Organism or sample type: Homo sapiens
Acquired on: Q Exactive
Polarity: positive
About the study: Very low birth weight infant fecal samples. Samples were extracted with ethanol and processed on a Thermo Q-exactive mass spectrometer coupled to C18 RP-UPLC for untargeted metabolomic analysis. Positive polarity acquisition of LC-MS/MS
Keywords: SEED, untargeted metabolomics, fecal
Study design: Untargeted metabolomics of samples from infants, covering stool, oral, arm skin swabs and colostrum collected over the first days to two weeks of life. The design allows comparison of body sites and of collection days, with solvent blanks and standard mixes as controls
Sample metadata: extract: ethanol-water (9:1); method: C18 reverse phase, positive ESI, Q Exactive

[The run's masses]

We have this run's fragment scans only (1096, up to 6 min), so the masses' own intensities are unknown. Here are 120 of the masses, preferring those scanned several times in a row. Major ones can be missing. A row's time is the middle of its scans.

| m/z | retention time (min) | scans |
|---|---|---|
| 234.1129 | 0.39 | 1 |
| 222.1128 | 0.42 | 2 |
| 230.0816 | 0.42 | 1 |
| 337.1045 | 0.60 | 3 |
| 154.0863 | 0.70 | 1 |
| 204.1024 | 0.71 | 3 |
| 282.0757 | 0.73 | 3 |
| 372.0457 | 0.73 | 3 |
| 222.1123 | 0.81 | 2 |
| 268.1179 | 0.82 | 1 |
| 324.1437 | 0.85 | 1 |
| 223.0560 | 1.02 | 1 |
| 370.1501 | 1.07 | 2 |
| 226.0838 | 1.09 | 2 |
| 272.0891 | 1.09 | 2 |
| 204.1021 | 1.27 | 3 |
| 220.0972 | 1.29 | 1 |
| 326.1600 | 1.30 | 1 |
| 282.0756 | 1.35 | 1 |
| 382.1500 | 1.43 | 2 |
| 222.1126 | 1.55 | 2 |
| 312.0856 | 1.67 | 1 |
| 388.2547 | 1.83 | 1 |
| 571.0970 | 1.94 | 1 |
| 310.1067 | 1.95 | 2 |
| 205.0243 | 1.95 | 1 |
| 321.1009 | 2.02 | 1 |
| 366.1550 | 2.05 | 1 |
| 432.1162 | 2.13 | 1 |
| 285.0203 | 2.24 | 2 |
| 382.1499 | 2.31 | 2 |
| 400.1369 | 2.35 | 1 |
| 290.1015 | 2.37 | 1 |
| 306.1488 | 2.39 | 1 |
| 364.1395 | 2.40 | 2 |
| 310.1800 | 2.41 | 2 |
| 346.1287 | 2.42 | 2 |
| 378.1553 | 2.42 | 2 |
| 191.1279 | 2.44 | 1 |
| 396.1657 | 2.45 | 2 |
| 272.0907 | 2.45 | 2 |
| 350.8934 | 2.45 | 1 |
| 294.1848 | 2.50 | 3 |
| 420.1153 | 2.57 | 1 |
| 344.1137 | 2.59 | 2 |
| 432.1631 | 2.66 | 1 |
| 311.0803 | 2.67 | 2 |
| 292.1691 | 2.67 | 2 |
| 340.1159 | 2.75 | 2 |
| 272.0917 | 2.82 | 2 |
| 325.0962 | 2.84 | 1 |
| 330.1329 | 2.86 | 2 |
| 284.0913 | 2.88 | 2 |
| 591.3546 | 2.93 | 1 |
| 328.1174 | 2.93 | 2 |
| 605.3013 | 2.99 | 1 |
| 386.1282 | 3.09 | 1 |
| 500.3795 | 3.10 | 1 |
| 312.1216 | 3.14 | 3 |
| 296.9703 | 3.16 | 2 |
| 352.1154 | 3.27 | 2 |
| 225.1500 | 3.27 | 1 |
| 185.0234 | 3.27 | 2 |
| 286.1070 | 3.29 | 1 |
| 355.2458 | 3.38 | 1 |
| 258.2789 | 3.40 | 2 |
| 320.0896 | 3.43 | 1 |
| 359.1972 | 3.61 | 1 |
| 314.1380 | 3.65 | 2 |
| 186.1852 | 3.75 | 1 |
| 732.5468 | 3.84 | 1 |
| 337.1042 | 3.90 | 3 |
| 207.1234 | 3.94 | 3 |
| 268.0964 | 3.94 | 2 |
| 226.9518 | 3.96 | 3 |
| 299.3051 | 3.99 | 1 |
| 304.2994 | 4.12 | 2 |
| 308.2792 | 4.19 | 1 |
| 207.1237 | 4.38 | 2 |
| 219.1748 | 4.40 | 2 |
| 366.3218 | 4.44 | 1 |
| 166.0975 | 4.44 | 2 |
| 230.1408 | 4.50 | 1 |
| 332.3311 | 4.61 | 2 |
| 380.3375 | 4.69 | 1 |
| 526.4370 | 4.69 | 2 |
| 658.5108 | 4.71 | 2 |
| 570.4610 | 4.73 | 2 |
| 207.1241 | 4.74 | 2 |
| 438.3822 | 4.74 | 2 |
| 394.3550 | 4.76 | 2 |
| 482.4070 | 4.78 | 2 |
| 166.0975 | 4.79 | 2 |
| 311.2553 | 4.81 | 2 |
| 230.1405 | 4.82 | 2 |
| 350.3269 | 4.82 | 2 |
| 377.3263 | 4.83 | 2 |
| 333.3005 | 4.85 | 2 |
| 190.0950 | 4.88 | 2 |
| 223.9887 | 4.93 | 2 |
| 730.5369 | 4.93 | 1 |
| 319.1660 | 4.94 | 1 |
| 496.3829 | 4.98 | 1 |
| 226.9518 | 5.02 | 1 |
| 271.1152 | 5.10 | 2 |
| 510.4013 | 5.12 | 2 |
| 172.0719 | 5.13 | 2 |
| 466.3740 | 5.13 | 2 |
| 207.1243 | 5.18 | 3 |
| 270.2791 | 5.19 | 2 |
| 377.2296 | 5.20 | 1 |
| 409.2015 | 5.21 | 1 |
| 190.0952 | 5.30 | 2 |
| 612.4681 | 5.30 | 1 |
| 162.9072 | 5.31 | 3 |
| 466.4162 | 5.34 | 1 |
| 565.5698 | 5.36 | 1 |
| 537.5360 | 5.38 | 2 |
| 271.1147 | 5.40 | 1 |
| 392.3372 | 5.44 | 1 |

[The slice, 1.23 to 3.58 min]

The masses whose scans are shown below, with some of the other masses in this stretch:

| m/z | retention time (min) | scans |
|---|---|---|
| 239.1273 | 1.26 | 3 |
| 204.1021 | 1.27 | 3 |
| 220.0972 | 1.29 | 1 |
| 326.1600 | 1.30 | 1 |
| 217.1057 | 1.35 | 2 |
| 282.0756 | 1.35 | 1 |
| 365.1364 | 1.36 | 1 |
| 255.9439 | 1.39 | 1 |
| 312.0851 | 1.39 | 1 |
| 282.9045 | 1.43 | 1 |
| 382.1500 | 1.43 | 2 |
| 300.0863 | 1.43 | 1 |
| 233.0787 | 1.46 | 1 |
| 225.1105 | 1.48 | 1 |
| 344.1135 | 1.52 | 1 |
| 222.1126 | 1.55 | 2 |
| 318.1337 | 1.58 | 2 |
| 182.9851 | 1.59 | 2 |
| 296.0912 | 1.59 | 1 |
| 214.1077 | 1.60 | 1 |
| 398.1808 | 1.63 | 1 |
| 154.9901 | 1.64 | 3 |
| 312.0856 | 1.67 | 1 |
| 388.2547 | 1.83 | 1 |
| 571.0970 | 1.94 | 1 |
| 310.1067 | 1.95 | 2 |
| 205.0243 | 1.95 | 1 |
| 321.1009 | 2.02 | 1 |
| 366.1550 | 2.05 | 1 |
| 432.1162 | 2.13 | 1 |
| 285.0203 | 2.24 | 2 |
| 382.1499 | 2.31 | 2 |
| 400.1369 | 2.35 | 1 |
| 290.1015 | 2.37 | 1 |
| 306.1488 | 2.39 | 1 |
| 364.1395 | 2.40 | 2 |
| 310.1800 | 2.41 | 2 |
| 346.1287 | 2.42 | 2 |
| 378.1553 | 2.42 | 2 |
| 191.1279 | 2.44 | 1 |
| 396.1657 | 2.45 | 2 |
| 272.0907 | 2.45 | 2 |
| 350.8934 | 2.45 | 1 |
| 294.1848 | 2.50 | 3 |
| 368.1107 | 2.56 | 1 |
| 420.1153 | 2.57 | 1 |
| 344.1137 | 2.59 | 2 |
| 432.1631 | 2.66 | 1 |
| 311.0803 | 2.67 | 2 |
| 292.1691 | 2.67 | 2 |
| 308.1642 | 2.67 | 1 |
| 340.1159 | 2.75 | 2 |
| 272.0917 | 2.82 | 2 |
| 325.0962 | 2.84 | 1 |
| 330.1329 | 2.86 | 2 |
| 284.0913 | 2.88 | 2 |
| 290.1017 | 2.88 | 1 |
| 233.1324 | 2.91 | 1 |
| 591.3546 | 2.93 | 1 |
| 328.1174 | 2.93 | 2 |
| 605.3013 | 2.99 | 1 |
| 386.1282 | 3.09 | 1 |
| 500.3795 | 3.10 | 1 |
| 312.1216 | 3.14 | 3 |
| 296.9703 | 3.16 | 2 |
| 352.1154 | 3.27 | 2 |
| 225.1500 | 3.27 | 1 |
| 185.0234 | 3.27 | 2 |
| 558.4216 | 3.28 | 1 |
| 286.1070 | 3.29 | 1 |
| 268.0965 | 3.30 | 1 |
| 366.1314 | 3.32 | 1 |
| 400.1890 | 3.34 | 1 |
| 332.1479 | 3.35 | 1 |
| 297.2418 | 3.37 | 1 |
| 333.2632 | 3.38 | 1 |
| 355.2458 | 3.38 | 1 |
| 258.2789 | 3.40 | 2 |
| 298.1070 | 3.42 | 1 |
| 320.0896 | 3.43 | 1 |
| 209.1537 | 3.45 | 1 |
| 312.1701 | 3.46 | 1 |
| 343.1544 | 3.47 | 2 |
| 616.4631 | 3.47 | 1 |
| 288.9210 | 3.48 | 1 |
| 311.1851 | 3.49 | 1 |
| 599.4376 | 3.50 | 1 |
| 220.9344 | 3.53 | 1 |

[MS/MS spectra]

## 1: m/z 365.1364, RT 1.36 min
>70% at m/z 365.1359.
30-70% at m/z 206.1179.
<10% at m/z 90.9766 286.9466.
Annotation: Ion formula C20H22NaO5+; adduct and structure open. Another ion of the same compound would help confirm this.

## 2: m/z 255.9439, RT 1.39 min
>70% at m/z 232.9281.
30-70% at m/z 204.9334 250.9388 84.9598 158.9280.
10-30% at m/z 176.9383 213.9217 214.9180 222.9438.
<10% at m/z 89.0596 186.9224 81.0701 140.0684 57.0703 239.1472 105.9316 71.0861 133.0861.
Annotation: Reads as inorganic or metal-containing ion.

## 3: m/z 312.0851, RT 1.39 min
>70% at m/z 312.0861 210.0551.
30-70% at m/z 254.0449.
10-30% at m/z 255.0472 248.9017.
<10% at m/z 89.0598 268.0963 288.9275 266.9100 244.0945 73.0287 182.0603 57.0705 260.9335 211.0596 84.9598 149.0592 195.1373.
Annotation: Precursor loses CO2 to 268.0963. Ion formula probably C12H15N4O4S+. What was isolated is the M+1 isotope of that ion.

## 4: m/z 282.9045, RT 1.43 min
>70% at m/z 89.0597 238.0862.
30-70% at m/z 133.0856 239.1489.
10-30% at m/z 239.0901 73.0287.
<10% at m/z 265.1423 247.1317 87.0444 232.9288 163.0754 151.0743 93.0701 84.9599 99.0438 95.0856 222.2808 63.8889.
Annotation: By mass alone: 73.0287 C3H5O2+.

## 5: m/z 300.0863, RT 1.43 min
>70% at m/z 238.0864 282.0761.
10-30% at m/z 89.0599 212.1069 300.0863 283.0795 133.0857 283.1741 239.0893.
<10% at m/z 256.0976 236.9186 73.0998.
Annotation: Precursor loses H2O to 282.0761. Ion C16H14NO5+, likely [M+H]+ of C16H13NO5; structure open.

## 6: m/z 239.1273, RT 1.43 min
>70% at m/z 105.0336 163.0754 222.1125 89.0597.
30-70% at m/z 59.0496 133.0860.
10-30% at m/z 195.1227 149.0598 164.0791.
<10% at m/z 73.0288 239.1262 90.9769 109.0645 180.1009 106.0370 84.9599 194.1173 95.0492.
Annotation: Ion C13H19O4+, likely [M+H]+ of C13H18O4; structure open.
Chance of each structure for C13H18O4 [M+H]+:
2-[2-(2-methoxyethoxy)ethoxy]-1-phenylethanone, COCCOCCOCC(=O)c1ccccc1, p=0.14
1-(2-hydroxypropoxy)propan-2-yl benzoate, CC(O)COCC(C)OC(=O)c1ccccc1, p=0.09
not listed, p=0.77

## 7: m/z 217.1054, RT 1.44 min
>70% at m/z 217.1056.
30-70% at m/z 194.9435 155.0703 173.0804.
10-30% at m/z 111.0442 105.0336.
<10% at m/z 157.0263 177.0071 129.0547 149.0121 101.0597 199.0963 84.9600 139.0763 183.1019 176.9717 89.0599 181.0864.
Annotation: Ion formula probably C10H17O5+. The call may need more than this one scan.

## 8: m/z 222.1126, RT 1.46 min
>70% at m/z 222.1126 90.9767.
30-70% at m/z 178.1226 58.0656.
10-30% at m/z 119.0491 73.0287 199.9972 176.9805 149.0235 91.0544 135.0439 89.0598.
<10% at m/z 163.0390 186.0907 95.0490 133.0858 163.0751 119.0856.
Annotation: Precursor loses 2 H2O to 186.0907, CO2 to 178.1226, C3H9N to 163.0390. Ion formula probably C12H16NO3+.

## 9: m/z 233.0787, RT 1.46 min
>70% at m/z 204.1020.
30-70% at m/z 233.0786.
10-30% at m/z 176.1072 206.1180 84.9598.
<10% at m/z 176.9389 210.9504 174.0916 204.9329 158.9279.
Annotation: Ion formula C11H14NaO4+; adduct and structure open. Another ion of the same compound would help confirm this. Some main peaks are unassigned, so the spectrum may be mixed.

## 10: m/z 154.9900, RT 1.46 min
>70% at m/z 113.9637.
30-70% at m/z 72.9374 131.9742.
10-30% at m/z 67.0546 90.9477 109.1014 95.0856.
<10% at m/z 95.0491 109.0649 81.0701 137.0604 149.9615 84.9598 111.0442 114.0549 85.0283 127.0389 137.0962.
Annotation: Likely iron adduct ion: FeC4H7N2O+.

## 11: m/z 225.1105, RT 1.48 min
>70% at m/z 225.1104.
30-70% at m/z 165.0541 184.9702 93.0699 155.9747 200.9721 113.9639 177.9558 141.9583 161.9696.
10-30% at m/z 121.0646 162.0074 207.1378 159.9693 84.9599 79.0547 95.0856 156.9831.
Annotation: Ion formula probably C10H18NaO4+. The call may need more than this one scan. Some main peaks are unassigned, so the spectrum may be mixed.

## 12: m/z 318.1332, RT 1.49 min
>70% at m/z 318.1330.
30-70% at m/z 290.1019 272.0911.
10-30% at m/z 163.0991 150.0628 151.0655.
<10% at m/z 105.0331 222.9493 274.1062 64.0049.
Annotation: Precursor loses C2H4 to 290.1019, C2H6O to 272.0911.

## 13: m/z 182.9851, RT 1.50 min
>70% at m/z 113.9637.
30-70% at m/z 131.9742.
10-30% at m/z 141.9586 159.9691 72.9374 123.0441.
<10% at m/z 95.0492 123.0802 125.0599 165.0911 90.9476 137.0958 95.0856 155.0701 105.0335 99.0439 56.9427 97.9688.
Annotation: Reads as inorganic or metal-containing ion.

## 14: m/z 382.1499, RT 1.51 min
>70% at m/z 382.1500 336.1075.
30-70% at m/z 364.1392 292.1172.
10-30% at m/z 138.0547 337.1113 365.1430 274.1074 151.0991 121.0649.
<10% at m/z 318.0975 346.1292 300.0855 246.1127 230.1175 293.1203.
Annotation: Precursor loses H2O to 364.1392, C2H6O to 336.1075. Ion C18H24NO8+, likely [M+H]+ of C18H23NO8; structure open.

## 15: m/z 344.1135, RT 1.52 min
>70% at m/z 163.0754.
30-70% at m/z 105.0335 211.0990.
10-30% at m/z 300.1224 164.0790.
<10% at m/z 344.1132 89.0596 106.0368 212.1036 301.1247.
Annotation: Precursor loses CO2 to 300.1224. By mass alone: 89.0596 C4H9O2+.

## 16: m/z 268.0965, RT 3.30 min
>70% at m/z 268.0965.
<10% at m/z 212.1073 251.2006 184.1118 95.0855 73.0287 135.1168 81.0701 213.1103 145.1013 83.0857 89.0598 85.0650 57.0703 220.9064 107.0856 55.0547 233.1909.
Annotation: Ion formula C16H14NO3+; adduct and structure open.

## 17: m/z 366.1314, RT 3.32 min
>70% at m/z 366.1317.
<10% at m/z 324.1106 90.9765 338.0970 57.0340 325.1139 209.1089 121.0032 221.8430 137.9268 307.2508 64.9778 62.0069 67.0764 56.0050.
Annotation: Ion formula C19H21NNaO5+; adduct and structure open. Another ion of the same compound would help confirm this.

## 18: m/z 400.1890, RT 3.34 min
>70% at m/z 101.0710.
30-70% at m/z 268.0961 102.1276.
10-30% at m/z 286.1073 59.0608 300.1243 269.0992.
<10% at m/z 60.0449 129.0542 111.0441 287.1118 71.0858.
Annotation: By mass alone: 102.1276 C6H16N+, 101.0710 C4H9N2O+, 60.0449 C2H6NO+, 59.0608 C2H7N2+.

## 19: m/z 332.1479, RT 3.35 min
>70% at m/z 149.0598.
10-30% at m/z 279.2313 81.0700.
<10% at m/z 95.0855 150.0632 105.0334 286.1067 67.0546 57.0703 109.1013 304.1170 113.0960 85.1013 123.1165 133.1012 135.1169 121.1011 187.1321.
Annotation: Likely Diethylene glycol dibenzoate, O=C(OCCOCCOC(=O)c1ccccc1)c1ccccc1 or a close isomer (C18H18O5, [M+NH4]+).
Chance of each structure for C18H18O5 [M+NH4]+:
Diethylene glycol dibenzoate, O=C(OCCOCCOC(=O)c1ccccc1)c1ccccc1, p=0.40
not listed, p=0.60

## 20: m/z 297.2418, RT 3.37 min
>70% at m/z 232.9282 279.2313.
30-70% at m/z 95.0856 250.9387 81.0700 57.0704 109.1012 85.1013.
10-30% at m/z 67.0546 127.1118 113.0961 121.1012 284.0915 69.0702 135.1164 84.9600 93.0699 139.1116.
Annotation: Precursor loses H2O to 279.2313. Ion formula C18H33O3+; adduct and structure open.

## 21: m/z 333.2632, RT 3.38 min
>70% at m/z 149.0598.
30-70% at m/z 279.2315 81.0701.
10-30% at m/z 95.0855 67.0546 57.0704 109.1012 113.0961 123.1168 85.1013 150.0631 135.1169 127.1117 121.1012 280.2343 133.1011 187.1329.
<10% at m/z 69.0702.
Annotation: Precursor loses 3 H2O to 279.2315. Ion formula C18H37O5+; adduct and structure open. Class: Fatty Acyls.

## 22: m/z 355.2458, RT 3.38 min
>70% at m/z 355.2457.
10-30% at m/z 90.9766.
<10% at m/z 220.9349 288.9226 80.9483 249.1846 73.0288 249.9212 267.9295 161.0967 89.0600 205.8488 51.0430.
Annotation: Ion formula C18H36NaO5+; adduct and structure open. Another ion of the same compound would help confirm this.

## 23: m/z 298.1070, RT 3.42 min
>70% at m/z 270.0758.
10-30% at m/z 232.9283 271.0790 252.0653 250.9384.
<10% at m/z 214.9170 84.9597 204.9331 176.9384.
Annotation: Precursor loses C2H4 to 270.0758, C2H6O to 252.0653. Ion C17H16NO4+, likely [M+H]+ of C17H15NO4; structure open.

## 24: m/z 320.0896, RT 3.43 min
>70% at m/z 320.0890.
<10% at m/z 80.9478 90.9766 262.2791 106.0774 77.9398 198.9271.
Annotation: Appears at about the same time as scan 23, and the two masses fit one molecule, C17H15NO4, as [M+H]+ there and [M+Na]+ here. So this ion is probably C17H15NNaO4+.

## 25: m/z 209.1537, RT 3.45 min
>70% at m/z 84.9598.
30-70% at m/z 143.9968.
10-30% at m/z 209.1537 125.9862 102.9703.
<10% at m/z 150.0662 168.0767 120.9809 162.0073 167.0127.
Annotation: Ion formula probably C13H21O2+. The call may need more than this one scan. Some main peaks are unassigned, so the spectrum may be mixed.

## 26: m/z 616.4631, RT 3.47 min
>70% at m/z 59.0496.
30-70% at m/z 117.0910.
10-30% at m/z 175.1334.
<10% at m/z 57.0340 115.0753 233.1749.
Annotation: [M+NH4]+ of C30H62O11, probably PPG (10), CC(O)COC(C)COC(C)COC(C)COC(C)COC(C)COC(C)COC(C)COC(C)COC(C)CO. Class: Organooxygen compounds.
Chance of each structure for C30H62O11 [M+NH4]+:
PPG (10), CC(O)COC(C)COC(C)COC(C)COC(C)COC(C)COC(C)COC(C)COC(C)COC(C)CO, p=0.81
CC(O)COC(C)COC(C)COC(C)COC(C)COCC(C)OCC(C)OCC(C)OCC(C)OCC(C)O, p=0.06
not listed, p=0.13

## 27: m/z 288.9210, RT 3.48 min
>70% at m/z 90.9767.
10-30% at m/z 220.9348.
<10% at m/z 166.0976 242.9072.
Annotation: Reads as inorganic or metal-containing ion. This scan alone may not settle the call.

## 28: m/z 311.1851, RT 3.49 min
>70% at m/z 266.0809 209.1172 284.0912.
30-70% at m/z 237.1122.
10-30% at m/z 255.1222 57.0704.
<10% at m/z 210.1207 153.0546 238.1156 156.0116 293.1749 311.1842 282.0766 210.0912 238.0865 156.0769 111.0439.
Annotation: Precursor loses C4H8 to 255.1222. Ion formula probably C17H27O5+. This scan alone may not settle the call.

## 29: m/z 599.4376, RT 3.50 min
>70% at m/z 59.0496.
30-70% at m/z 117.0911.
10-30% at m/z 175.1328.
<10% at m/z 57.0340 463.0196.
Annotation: Elutes with scan 26, and together they fit one molecule, C30H62O11, as [M+NH4]+ there and [M+H]+ here. [M+H]+, C30H62O11, CC(O)COC(C)COC(C)COC(C)COC(C)COC(C)COC(C)COC(C)COC(C)COC(C)CO, PPG (10) [level 2]. Belongs to Organooxygen compounds.

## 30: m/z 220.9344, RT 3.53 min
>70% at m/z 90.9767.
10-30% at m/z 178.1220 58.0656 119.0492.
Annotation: Reads as inorganic or metal-containing ion. This scan alone may not settle the call.

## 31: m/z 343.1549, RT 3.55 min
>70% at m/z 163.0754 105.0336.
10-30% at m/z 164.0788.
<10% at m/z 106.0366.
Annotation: [M+H]+ of C20H22O5; best candidate, uncertain: Di(propylene glycol) dibenzoate, CC(COCC(C)OC(=O)c1ccccc1)OC(=O)c1ccccc1. Class: Benzene and substituted derivatives.
Chance of each structure for C20H22O5 [M+H]+:
Di(propylene glycol) dibenzoate, CC(COCC(C)OC(=O)c1ccccc1)OC(=O)c1ccccc1, p=0.61
2-(2-benzoyloxypropoxy)propyl benzoate, CC(COC(=O)c1ccccc1)OCC(C)OC(=O)c1ccccc1, p=0.11
3-(3-benzoyloxypropoxy)propyl benzoate, O=C(OCCCOCCCOC(=O)c1ccccc1)c1ccccc1, p=0.10
2-(1-benzoyloxypropan-2-yloxy)propyl benzoate, CC(COC(=O)c1ccccc1)OC(C)COC(=O)c1ccccc1, p=0.09
not listed, p=0.09

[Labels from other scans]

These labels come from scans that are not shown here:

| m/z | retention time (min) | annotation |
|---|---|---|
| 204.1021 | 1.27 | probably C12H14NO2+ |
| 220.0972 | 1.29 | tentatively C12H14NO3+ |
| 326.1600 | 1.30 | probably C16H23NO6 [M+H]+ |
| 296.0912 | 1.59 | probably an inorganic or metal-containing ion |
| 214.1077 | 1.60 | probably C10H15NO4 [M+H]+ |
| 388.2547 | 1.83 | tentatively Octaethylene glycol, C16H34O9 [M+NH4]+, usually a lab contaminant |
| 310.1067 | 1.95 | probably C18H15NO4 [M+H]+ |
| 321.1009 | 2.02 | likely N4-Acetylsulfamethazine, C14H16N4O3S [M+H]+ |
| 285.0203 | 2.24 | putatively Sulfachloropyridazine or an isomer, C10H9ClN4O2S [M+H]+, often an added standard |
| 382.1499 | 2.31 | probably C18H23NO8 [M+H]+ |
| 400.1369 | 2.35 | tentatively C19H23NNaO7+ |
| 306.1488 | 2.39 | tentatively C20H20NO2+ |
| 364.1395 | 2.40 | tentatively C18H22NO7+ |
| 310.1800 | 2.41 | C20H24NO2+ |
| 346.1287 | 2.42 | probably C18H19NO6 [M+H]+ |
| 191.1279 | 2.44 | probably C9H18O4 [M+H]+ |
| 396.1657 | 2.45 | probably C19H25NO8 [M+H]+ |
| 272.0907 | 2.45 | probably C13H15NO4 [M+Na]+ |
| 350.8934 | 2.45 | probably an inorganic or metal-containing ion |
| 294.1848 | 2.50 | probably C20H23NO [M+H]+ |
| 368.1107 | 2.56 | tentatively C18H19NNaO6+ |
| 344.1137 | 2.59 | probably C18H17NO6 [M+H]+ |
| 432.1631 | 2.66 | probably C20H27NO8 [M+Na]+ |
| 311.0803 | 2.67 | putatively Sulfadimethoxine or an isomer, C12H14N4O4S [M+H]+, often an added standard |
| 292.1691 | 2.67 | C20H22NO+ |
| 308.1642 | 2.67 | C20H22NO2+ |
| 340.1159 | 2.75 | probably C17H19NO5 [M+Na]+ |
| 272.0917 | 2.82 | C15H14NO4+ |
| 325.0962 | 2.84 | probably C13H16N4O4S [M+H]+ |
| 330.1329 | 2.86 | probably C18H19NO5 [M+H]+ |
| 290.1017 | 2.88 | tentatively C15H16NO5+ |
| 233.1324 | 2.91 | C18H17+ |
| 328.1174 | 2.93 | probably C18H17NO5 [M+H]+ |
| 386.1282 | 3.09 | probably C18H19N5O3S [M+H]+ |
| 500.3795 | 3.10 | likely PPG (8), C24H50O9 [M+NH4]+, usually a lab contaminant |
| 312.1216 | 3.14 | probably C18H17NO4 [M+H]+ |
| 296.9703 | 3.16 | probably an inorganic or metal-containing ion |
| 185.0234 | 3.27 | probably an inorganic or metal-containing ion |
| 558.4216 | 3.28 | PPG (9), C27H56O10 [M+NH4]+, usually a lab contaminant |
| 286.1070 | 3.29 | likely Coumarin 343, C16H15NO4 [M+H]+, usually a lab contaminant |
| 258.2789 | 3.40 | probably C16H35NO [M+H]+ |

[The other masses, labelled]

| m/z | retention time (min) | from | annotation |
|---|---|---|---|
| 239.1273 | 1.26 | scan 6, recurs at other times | probably C13H18O4 [M+H]+ (perhaps background, or a peak's tail) |
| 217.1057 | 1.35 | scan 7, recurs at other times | tentatively C10H17O5+ (perhaps background, or a peak's tail) |
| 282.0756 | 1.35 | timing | probably [M+H-H2O]+ of the molecule that gives 300.0863 (C16H13NO5) |
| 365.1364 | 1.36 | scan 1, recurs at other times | probably C20H22NaO5+ (perhaps background, or a peak's tail) |
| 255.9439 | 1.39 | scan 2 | probably an inorganic or metal-containing ion |
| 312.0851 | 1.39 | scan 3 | perhaps an isotope peak of C12H15N4O4S+ |
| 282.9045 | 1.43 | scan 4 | unknown |
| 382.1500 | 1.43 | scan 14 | probably C18H23NO8 [M+H]+ |
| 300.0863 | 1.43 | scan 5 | probably C16H13NO5 [M+H]+ |
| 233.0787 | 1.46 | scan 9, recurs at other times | probably C11H14NaO4+ (the spectrum may be mixed) (perhaps background, or a peak's tail) |
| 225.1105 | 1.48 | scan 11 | tentatively C10H18NaO4+ (the spectrum may be mixed) |
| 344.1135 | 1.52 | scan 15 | unknown |
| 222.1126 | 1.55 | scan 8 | tentatively C12H16NO3+ |
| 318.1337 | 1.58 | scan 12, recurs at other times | unknown (perhaps background, or a peak's tail) |
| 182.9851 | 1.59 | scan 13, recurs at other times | probably an inorganic or metal-containing ion (perhaps background, or a peak's tail) |
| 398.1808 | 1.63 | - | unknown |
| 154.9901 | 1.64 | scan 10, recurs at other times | probably an iron adduct ion (perhaps background, or a peak's tail) |
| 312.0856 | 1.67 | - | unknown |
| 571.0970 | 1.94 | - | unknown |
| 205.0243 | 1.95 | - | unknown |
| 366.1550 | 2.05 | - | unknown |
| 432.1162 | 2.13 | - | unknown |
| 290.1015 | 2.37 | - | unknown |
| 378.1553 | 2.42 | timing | probably [M+H-H2O]+ of the molecule that gives 396.1657 (C19H25NO8) |
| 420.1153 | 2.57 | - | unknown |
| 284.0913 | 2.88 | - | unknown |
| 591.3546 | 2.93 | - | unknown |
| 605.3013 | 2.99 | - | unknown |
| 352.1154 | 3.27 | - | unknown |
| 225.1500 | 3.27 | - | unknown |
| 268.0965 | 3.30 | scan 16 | probably C16H14NO3+ |
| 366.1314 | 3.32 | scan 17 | probably C19H21NNaO5+ |
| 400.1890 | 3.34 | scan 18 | unknown |
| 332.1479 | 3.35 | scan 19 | likely Diethylene glycol dibenzoate or an isomer, C18H18O5 [M+NH4]+, usually a lab contaminant |
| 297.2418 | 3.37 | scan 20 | C18H33O3+ |
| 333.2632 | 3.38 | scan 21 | C18H37O5+ |
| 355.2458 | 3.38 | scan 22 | probably C18H36NaO5+ |
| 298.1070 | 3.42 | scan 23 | probably C17H15NO4 [M+H]+ |
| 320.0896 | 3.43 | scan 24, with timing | probably [M+Na]+ of the molecule that gives 298.1070 (C17H15NO4) |
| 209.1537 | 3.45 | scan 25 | tentatively C13H21O2+ (the spectrum may be mixed) |
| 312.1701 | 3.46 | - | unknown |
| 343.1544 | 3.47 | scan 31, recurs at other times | tentatively Di(propylene glycol) dibenzoate, C20H22O5 [M+H]+, usually a lab contaminant (perhaps background, or a peak's tail) |
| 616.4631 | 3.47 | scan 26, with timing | probably [M+NH4]+ of the molecule that gives 599.4376 (putatively PPG (10)), usually a lab contaminant |
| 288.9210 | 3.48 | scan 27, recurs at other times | probably an inorganic or metal-containing ion (perhaps background, or a peak's tail) |
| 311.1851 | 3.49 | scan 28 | tentatively C17H27O5+ |
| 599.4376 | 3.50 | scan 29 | putatively PPG (10), C30H62O11 [M+H]+, usually a lab contaminant |
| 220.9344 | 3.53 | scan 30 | probably an inorganic or metal-containing ion |

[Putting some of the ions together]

- At 1.43 min, 2 masses probably come from one molecule, C16H13NO5: 300.0863 [M+H]+ and 282.0756 [M+H-H2O]+.
- At 2.45 min, 2 masses probably come from one molecule, C19H25NO8: 396.1657 [M+H]+ and 378.1553 [M+H-H2O]+.
- At 3.42 min, 2 masses probably come from one molecule, C17H15NO4: 298.1070 [M+H]+ and 320.0896 [M+Na]+.
- At 3.50 min, 2 masses probably come from one molecule, putatively PPG (10) (C30H62O11), usually a lab contaminant: 599.4376 [M+H]+ and 616.4631 [M+NH4]+.